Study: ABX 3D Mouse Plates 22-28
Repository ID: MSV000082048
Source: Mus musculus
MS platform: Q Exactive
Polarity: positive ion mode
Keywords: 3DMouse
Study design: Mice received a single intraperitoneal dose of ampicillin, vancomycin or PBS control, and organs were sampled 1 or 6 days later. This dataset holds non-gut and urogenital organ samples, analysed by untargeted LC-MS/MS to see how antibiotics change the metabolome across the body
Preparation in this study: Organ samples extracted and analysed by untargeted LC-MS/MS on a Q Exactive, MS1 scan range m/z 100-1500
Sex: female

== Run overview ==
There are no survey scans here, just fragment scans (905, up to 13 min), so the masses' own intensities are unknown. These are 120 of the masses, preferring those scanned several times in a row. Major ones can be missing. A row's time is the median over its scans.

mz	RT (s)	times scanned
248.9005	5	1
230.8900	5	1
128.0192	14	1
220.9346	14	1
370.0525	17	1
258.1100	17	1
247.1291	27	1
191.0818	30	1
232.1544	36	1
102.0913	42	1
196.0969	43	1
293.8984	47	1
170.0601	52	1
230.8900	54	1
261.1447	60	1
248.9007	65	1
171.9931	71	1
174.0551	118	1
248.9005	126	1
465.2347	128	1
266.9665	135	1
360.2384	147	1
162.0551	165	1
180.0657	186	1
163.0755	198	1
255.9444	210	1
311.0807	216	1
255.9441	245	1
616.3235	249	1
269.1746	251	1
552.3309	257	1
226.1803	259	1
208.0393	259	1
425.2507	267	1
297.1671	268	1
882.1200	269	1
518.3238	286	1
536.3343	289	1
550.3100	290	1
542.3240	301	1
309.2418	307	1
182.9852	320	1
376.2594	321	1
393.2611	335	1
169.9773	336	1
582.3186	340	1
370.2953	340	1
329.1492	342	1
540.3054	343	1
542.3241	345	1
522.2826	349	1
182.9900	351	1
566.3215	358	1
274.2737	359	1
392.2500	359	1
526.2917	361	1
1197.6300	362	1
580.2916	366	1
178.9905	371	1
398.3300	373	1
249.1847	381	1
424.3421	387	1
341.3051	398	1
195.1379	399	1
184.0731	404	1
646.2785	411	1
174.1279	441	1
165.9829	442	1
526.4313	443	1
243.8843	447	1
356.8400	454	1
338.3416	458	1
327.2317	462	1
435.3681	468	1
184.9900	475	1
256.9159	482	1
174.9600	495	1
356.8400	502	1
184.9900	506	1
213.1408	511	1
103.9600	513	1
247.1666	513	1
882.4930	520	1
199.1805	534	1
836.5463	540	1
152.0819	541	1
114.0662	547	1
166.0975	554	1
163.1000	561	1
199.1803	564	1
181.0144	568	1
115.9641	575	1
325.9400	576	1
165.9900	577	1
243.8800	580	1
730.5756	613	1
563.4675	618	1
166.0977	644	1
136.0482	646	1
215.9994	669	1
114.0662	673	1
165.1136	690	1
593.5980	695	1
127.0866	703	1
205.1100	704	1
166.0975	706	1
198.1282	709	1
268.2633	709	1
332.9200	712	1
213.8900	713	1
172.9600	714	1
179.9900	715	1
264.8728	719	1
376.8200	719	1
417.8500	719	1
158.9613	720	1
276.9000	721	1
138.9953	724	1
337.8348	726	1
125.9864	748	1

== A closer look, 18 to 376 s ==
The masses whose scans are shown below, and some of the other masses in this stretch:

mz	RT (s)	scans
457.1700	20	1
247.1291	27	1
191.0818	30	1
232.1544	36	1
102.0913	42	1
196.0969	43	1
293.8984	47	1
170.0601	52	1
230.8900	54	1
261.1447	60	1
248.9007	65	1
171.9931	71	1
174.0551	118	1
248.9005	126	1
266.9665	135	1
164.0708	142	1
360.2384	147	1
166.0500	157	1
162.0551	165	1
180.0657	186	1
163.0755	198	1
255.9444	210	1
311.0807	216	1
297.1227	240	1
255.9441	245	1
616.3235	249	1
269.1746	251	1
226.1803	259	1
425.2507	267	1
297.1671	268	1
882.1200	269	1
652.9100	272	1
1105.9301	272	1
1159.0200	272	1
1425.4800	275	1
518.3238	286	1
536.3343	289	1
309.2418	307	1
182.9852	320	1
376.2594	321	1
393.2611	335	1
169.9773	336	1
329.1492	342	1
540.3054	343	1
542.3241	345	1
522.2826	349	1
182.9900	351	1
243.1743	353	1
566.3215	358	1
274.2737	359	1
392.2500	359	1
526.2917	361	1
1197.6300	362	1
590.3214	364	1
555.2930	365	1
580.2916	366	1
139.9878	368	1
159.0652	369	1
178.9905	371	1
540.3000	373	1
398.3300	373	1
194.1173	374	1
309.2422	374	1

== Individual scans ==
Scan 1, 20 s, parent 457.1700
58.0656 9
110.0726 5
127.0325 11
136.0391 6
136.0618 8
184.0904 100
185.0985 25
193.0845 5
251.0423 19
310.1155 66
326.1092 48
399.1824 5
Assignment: Small ions: 136.0618 C5H6N5+, 136.0391 C7H6NO2+, 58.0656 C3H8N+. No formula scored well. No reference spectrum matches.

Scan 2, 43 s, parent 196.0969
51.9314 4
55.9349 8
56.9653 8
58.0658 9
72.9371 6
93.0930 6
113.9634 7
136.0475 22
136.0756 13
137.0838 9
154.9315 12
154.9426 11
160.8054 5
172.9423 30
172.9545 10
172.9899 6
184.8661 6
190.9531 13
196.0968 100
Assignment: Composition C10H14NO3+; not identified further. This scan alone may not settle the call.

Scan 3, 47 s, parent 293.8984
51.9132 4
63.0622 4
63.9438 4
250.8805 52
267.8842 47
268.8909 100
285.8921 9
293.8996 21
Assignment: Likely inorganic or metal-containing ion.

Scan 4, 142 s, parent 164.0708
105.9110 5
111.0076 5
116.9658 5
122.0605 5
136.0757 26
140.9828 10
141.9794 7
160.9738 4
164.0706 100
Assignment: Ion C9H10NO2+, likely [M+H]+ of C9H9NO2; structure open.

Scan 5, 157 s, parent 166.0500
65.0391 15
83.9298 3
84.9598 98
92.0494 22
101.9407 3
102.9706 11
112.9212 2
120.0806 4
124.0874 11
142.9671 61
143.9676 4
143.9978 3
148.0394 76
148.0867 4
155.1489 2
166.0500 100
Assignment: Probably not a sample metabolite as such: calcium adduct ion, CaC2H12N3O3+.

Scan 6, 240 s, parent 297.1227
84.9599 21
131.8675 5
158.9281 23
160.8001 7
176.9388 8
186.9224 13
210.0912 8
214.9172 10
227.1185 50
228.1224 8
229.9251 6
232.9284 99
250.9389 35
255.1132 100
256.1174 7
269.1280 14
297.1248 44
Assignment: Losses from the precursor: CO to 269.1280, C2H2O to 255.1132. No formula scored well. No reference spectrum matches.

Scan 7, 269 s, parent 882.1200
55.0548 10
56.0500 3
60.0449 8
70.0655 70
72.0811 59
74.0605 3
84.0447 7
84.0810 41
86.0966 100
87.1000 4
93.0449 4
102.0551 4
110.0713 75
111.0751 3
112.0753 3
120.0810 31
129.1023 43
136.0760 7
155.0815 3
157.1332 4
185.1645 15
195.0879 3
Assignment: Small ions: 136.0760 C8H10NO+, 129.1023 C6H13N2O+, 120.0810 C8H10N+, 110.0713 C5H8N3+, 86.0966 C5H12N+, 84.0810 C5H10N+, 84.0447 C4H6NO+, 72.0811 C4H10N+, 70.0655 C4H8N+, 60.0449 C2H6NO+, 55.0548 C4H7+. Commonly read as 120.0810 (phenylalanine immonium), 110.0713 (histidine immonium), 86.0966 (leucine or isoleucine immonium), though other structures fit. No formula scored well. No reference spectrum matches.

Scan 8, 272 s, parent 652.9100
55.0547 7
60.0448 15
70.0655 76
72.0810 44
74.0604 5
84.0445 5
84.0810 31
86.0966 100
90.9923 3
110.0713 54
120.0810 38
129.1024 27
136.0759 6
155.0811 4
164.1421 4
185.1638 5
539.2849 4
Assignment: Small ions: 136.0759 C8H10NO+, 129.1024 C6H13N2O+, 120.0810 C8H10N+, 110.0713 C5H8N3+, 86.0966 C5H12N+, 84.0810 C5H10N+, 74.0604 C3H8NO+, 72.0810 C4H10N+, 70.0655 C4H8N+, 60.0448 C2H6NO+, 55.0547 C4H7+. Commonly read as 120.0810 (phenylalanine immonium), 110.0713 (histidine immonium), 86.0966 (leucine or isoleucine immonium), though other structures fit. No formula scored well. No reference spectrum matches.

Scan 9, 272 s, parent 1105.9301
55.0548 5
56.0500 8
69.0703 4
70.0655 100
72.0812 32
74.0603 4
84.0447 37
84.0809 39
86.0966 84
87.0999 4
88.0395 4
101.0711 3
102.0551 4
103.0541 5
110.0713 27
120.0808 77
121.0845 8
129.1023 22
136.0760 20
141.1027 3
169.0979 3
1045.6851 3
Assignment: Small ions: 136.0760 C8H10NO+, 129.1023 C6H13N2O+, 120.0808 C8H10N+, 110.0713 C5H8N3+, 86.0966 C5H12N+, 84.0809 C5H10N+, 84.0447 C4H6NO+, 72.0812 C4H10N+, 70.0655 C4H8N+. Commonly read as 136.0760 (tyrosine immonium), 120.0808 (phenylalanine immonium), 110.0713 (histidine immonium), though other structures fit. No formula scored well. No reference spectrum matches.

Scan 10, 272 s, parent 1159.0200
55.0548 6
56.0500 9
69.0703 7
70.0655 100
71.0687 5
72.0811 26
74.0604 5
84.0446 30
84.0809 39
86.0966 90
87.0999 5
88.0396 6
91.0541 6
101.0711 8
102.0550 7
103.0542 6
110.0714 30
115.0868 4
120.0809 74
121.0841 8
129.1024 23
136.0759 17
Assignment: Small ions: 136.0759 C8H10NO+, 129.1024 C6H13N2O+, 120.0809 C8H10N+, 110.0714 C5H8N3+, 103.0542 C8H7+, 102.0550 C4H8NO2+, 101.0711 C4H9N2O+, 91.0541 C7H7+, 88.0396 C3H6NO2+, 86.0966 C5H12N+, 84.0809 C5H10N+, 84.0446 C4H6NO+, 74.0604 C3H8NO+, 72.0811 C4H10N+, 70.0655 C4H8N+, 69.0703 C5H9+, 56.0500 C3H6N+. Commonly read as 136.0759 (tyrosine immonium), 120.0809 (phenylalanine immonium), 110.0714 (histidine immonium), though other structures fit. No formula scored well. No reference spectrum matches.

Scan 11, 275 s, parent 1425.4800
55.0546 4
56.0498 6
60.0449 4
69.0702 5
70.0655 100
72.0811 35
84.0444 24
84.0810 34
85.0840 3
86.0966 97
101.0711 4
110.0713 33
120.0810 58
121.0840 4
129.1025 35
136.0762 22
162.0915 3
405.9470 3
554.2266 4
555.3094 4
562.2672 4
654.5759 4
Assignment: Small ions: 136.0762 C8H10NO+, 129.1025 C6H13N2O+, 120.0810 C8H10N+, 110.0713 C5H8N3+, 86.0966 C5H12N+, 84.0810 C5H10N+, 84.0444 C4H6NO+, 72.0811 C4H10N+, 70.0655 C4H8N+, 56.0498 C3H6N+. Commonly read as 136.0762 (tyrosine immonium), 120.0810 (phenylalanine immonium), 110.0713 (histidine immonium), though other structures fit. No formula scored well. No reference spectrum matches.

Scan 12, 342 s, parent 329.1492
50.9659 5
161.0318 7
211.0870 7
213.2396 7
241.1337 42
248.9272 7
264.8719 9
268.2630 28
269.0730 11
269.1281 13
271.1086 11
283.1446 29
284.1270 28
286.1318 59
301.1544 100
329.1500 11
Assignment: Ion C18H21N2O4+, likely [M+H]+ of C18H20N2O4; structure open.
Ranked candidates for C18H20N2O4 [M+H]+:
C=CC1=C(C)C(=Cc2[nH]c(C=O)c(CCC(=O)OC)c2C)NC1=O, p=7%
C=CC1=C(C)C(=O)NC1=Cc1[nH]c(C=O)c(CCC(=O)OC)c1C, p=6%
CCC1=C(C)C(=O)n2c1cc1c(C)c(CCC(=O)O)c(C)n1c2=O, p=4%
CCC1=C(C)C(=O)n2c1cc1c(C)c(CC(=O)OC)c(C)n1c2=O, p=3%
CCC1=C2CCc3c([nH]c(C=O)c3CCC(=O)OC)C=C2NC1=O, p=3%
something else, p=77%
Fragment ions:
m/z 211.0870 C13H11N2O+ (C5H10O3 lost)
m/z 241.1337 C15H17N2O+ (C3H4O3 lost)
m/z 269.1281 C16H17N2O2+ (C2H4O2 lost)
m/z 271.1086 C15H15N2O3+ (C3H6O lost)
m/z 283.1446 C17H19N2O2+ (CH2O2 lost)
m/z 286.1318 C16H18N2O3+•
m/z 301.1544 C17H21N2O3+ (CO lost)
m/z 329.1500 C18H21N2O4+ precursor

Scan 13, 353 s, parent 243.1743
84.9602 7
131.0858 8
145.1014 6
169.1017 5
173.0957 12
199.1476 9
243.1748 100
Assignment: Ion C17H23O+, likely [M+H]+ of C17H22O; structure open.
Ranked candidates for C17H22O [M+H]+:
CC1(C)CCC(C)(C)c2cc3c(cc21)CCC3=O, p=42%
Cc1cc2c(c3c1C(=O)CC3)C(C)CCC2(C)C, p=13%
2,5,5,7,7-pentamethyl-3,6-dihydro-2H-s-indacen-1-one, CC1Cc2cc3c(cc2C1=O)C(C)(C)CC3(C)C, p=11%
something else, p=34%
Fragment ions:
m/z 131.0858 C10H11+ (C7H12O lost)
m/z 145.1014 C11H13+ (C6H10O lost)
m/z 169.1017 C13H13+ (C4H10O lost)
m/z 173.0957 C12H13O+ (C5H10 lost)
m/z 199.1476 C15H19+ (C2H4O lost)
m/z 243.1748 C17H23O+ precursor

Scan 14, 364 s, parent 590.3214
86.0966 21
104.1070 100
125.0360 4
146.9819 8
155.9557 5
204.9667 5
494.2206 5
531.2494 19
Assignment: Tentatively the lipid LPC 22:6 (C30H50NO7P, [M+Na]+).
Fragment ions:
m/z 86.0966 C5H12N+
m/z 104.1070 C5H14NO+
m/z 146.9819 C2H5NaO4P+
m/z 531.2494 C27H41NaO7P+ (C3H9N lost)

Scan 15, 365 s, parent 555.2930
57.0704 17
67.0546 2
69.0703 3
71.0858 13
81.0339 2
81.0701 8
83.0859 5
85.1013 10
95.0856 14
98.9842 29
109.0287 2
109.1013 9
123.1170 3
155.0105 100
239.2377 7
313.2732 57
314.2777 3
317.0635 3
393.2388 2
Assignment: Probably LPI 16:0, C25H49O12P, as [M+H-H2O]+.
Fragment ions:
m/z 57.0704 C4H9+
m/z 71.0858 C5H11+
m/z 81.0701 C6H9+
m/z 83.0859 C6H11+
m/z 85.1013 C6H13+
m/z 95.0856 C7H11+
m/z 98.9842 H4O4P+
m/z 109.1013 C8H13+
m/z 155.0105 C3H8O5P+
m/z 239.2377 C16H31O+
m/z 313.2732 C19H37O3+

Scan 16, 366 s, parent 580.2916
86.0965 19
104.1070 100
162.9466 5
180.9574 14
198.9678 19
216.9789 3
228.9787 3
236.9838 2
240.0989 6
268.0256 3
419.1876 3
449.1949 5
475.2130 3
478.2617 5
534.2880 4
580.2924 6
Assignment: Small ions: 104.1070 C5H14NO+, 86.0965 C5H12N+. Commonly read as 104.1070 (choline), 86.0965 (leucine or isoleucine immonium), though other structures fit. No formula scored well. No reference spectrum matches.

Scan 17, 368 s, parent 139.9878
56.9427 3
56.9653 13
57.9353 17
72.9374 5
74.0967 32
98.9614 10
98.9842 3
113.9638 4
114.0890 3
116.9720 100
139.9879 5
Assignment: Likely inorganic or metal-containing ion.

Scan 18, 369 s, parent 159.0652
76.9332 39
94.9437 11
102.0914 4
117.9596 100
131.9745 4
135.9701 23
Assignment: Likely inorganic or metal-containing ion.

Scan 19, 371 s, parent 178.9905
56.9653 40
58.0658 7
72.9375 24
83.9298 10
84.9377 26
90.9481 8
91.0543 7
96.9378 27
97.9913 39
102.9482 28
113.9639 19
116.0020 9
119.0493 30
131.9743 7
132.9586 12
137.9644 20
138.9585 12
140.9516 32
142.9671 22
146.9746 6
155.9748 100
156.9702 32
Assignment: Likely inorganic or metal-containing ion.

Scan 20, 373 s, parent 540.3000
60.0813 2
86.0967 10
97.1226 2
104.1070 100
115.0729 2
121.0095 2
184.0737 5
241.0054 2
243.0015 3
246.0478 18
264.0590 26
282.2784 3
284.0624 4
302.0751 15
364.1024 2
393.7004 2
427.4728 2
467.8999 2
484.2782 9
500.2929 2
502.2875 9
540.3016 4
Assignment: Small ions: 104.1070 C5H14NO+, 86.0967 C5H12N+. Commonly read as 104.1070 (choline), though other structures fit. No formula scored well. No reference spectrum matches.

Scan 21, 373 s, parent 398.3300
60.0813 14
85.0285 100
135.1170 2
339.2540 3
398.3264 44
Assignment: Small ions: 85.0285 C4H5O2+, 60.0813 C3H10N+. Commonly read as 85.0285 (the acylcarnitine marker), though other structures fit. No formula scored well. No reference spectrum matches.

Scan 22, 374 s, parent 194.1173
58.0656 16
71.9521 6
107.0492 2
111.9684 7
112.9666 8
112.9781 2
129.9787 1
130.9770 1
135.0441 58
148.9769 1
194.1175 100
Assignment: Tentatively (4-carboxyphenyl)methyl-trimethylazanium, C[N+](C)(C)Cc1ccc(C(=O)O)cc1 (C11H16NO2, [M]+).
Ranked candidates for C11H16NO2 [M]+:
(4-carboxyphenyl)methyl-trimethylazanium, C[N+](C)(C)Cc1ccc(C(=O)O)cc1, p=52%
something else, p=48%
Fragment ions:
m/z 58.0656 C3H8N+ (C8H8O2 lost)
m/z 135.0441 C8H7O2+ (C3H9N lost)
m/z 194.1175 C11H16NO2+ precursor

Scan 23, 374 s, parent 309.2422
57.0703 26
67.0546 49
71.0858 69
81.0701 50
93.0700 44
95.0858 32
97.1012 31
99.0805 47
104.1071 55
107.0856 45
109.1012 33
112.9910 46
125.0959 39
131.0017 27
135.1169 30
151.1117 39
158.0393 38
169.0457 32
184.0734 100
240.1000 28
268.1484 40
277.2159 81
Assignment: Losses from the precursor: CH4O to 277.2159. Small ions: 151.1117 C10H15O+, 135.1169 C10H15+, 125.0959 C8H13O+, 109.1012 C8H13+, 107.0856 C8H11+, 104.1071 C5H14NO+, 99.0805 C6H11O+, 97.1012 C7H13+, 95.0858 C7H11+, 93.0700 C7H9+, 81.0701 C6H9+, 71.0858 C5H11+, 67.0546 C5H7+, 57.0703 C4H9+. Commonly read as 104.1071 (choline), though other structures fit. No formula scored well. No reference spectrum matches.

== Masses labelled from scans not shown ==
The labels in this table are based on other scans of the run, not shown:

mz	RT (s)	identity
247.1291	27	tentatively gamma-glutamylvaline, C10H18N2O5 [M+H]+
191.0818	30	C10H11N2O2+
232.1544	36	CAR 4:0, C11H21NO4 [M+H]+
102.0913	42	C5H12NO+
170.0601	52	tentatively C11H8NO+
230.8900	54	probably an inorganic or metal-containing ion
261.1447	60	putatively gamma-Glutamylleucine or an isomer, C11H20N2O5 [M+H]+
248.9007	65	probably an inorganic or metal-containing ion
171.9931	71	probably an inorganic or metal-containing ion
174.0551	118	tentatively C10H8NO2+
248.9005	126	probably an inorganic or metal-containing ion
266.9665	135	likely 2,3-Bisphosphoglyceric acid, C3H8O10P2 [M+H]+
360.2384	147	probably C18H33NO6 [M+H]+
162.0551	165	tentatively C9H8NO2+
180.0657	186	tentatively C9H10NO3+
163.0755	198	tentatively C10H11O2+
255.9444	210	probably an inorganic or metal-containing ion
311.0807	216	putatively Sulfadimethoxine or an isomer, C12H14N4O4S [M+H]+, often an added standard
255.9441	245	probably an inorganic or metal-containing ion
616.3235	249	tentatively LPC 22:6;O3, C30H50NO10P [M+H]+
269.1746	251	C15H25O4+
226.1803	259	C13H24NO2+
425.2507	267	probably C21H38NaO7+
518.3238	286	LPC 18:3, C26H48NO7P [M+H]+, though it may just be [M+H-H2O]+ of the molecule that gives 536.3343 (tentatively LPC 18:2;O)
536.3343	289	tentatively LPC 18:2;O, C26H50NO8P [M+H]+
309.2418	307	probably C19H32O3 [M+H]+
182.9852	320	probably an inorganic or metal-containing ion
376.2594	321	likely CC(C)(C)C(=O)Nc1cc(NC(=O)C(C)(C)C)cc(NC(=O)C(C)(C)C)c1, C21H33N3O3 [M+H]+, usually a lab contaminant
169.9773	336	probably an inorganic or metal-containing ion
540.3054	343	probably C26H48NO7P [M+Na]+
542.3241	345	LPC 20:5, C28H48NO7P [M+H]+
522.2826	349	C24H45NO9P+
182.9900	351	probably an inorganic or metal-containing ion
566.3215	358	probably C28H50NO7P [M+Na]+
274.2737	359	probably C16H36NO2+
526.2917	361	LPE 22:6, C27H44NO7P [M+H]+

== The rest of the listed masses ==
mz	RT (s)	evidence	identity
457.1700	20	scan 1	unlabelled
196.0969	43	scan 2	probably C10H14NO3+
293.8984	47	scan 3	probably an inorganic or metal-containing ion
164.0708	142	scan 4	probably C9H9NO2 [M+H]+
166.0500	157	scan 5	probably a calcium adduct ion
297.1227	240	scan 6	unlabelled
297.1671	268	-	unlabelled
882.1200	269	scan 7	unlabelled
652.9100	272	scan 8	unlabelled
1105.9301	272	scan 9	unlabelled
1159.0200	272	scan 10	unlabelled
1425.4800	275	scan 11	unlabelled
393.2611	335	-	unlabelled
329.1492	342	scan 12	probably C18H20N2O4 [M+H]+
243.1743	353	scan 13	probably C17H22O [M+H]+
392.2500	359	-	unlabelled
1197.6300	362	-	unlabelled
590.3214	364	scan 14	tentatively LPC 22:6, C30H50NO7P [M+Na]+
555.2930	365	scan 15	likely LPI 16:0, C25H49O12P [M+H-H2O]+
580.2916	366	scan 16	unlabelled
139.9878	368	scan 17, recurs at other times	probably an inorganic or metal-containing ion (perhaps background, or a peak's tail)
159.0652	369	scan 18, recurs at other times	probably an inorganic or metal-containing ion (perhaps background, or a peak's tail)
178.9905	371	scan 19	probably an inorganic or metal-containing ion
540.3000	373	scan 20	unlabelled
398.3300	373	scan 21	unlabelled
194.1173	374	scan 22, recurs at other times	tentatively (4-carboxyphenyl)methyl-trimethylazanium, C11H16NO2 [M]+, usually a lab contaminant (perhaps background, or a peak's tail)
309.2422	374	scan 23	unlabelled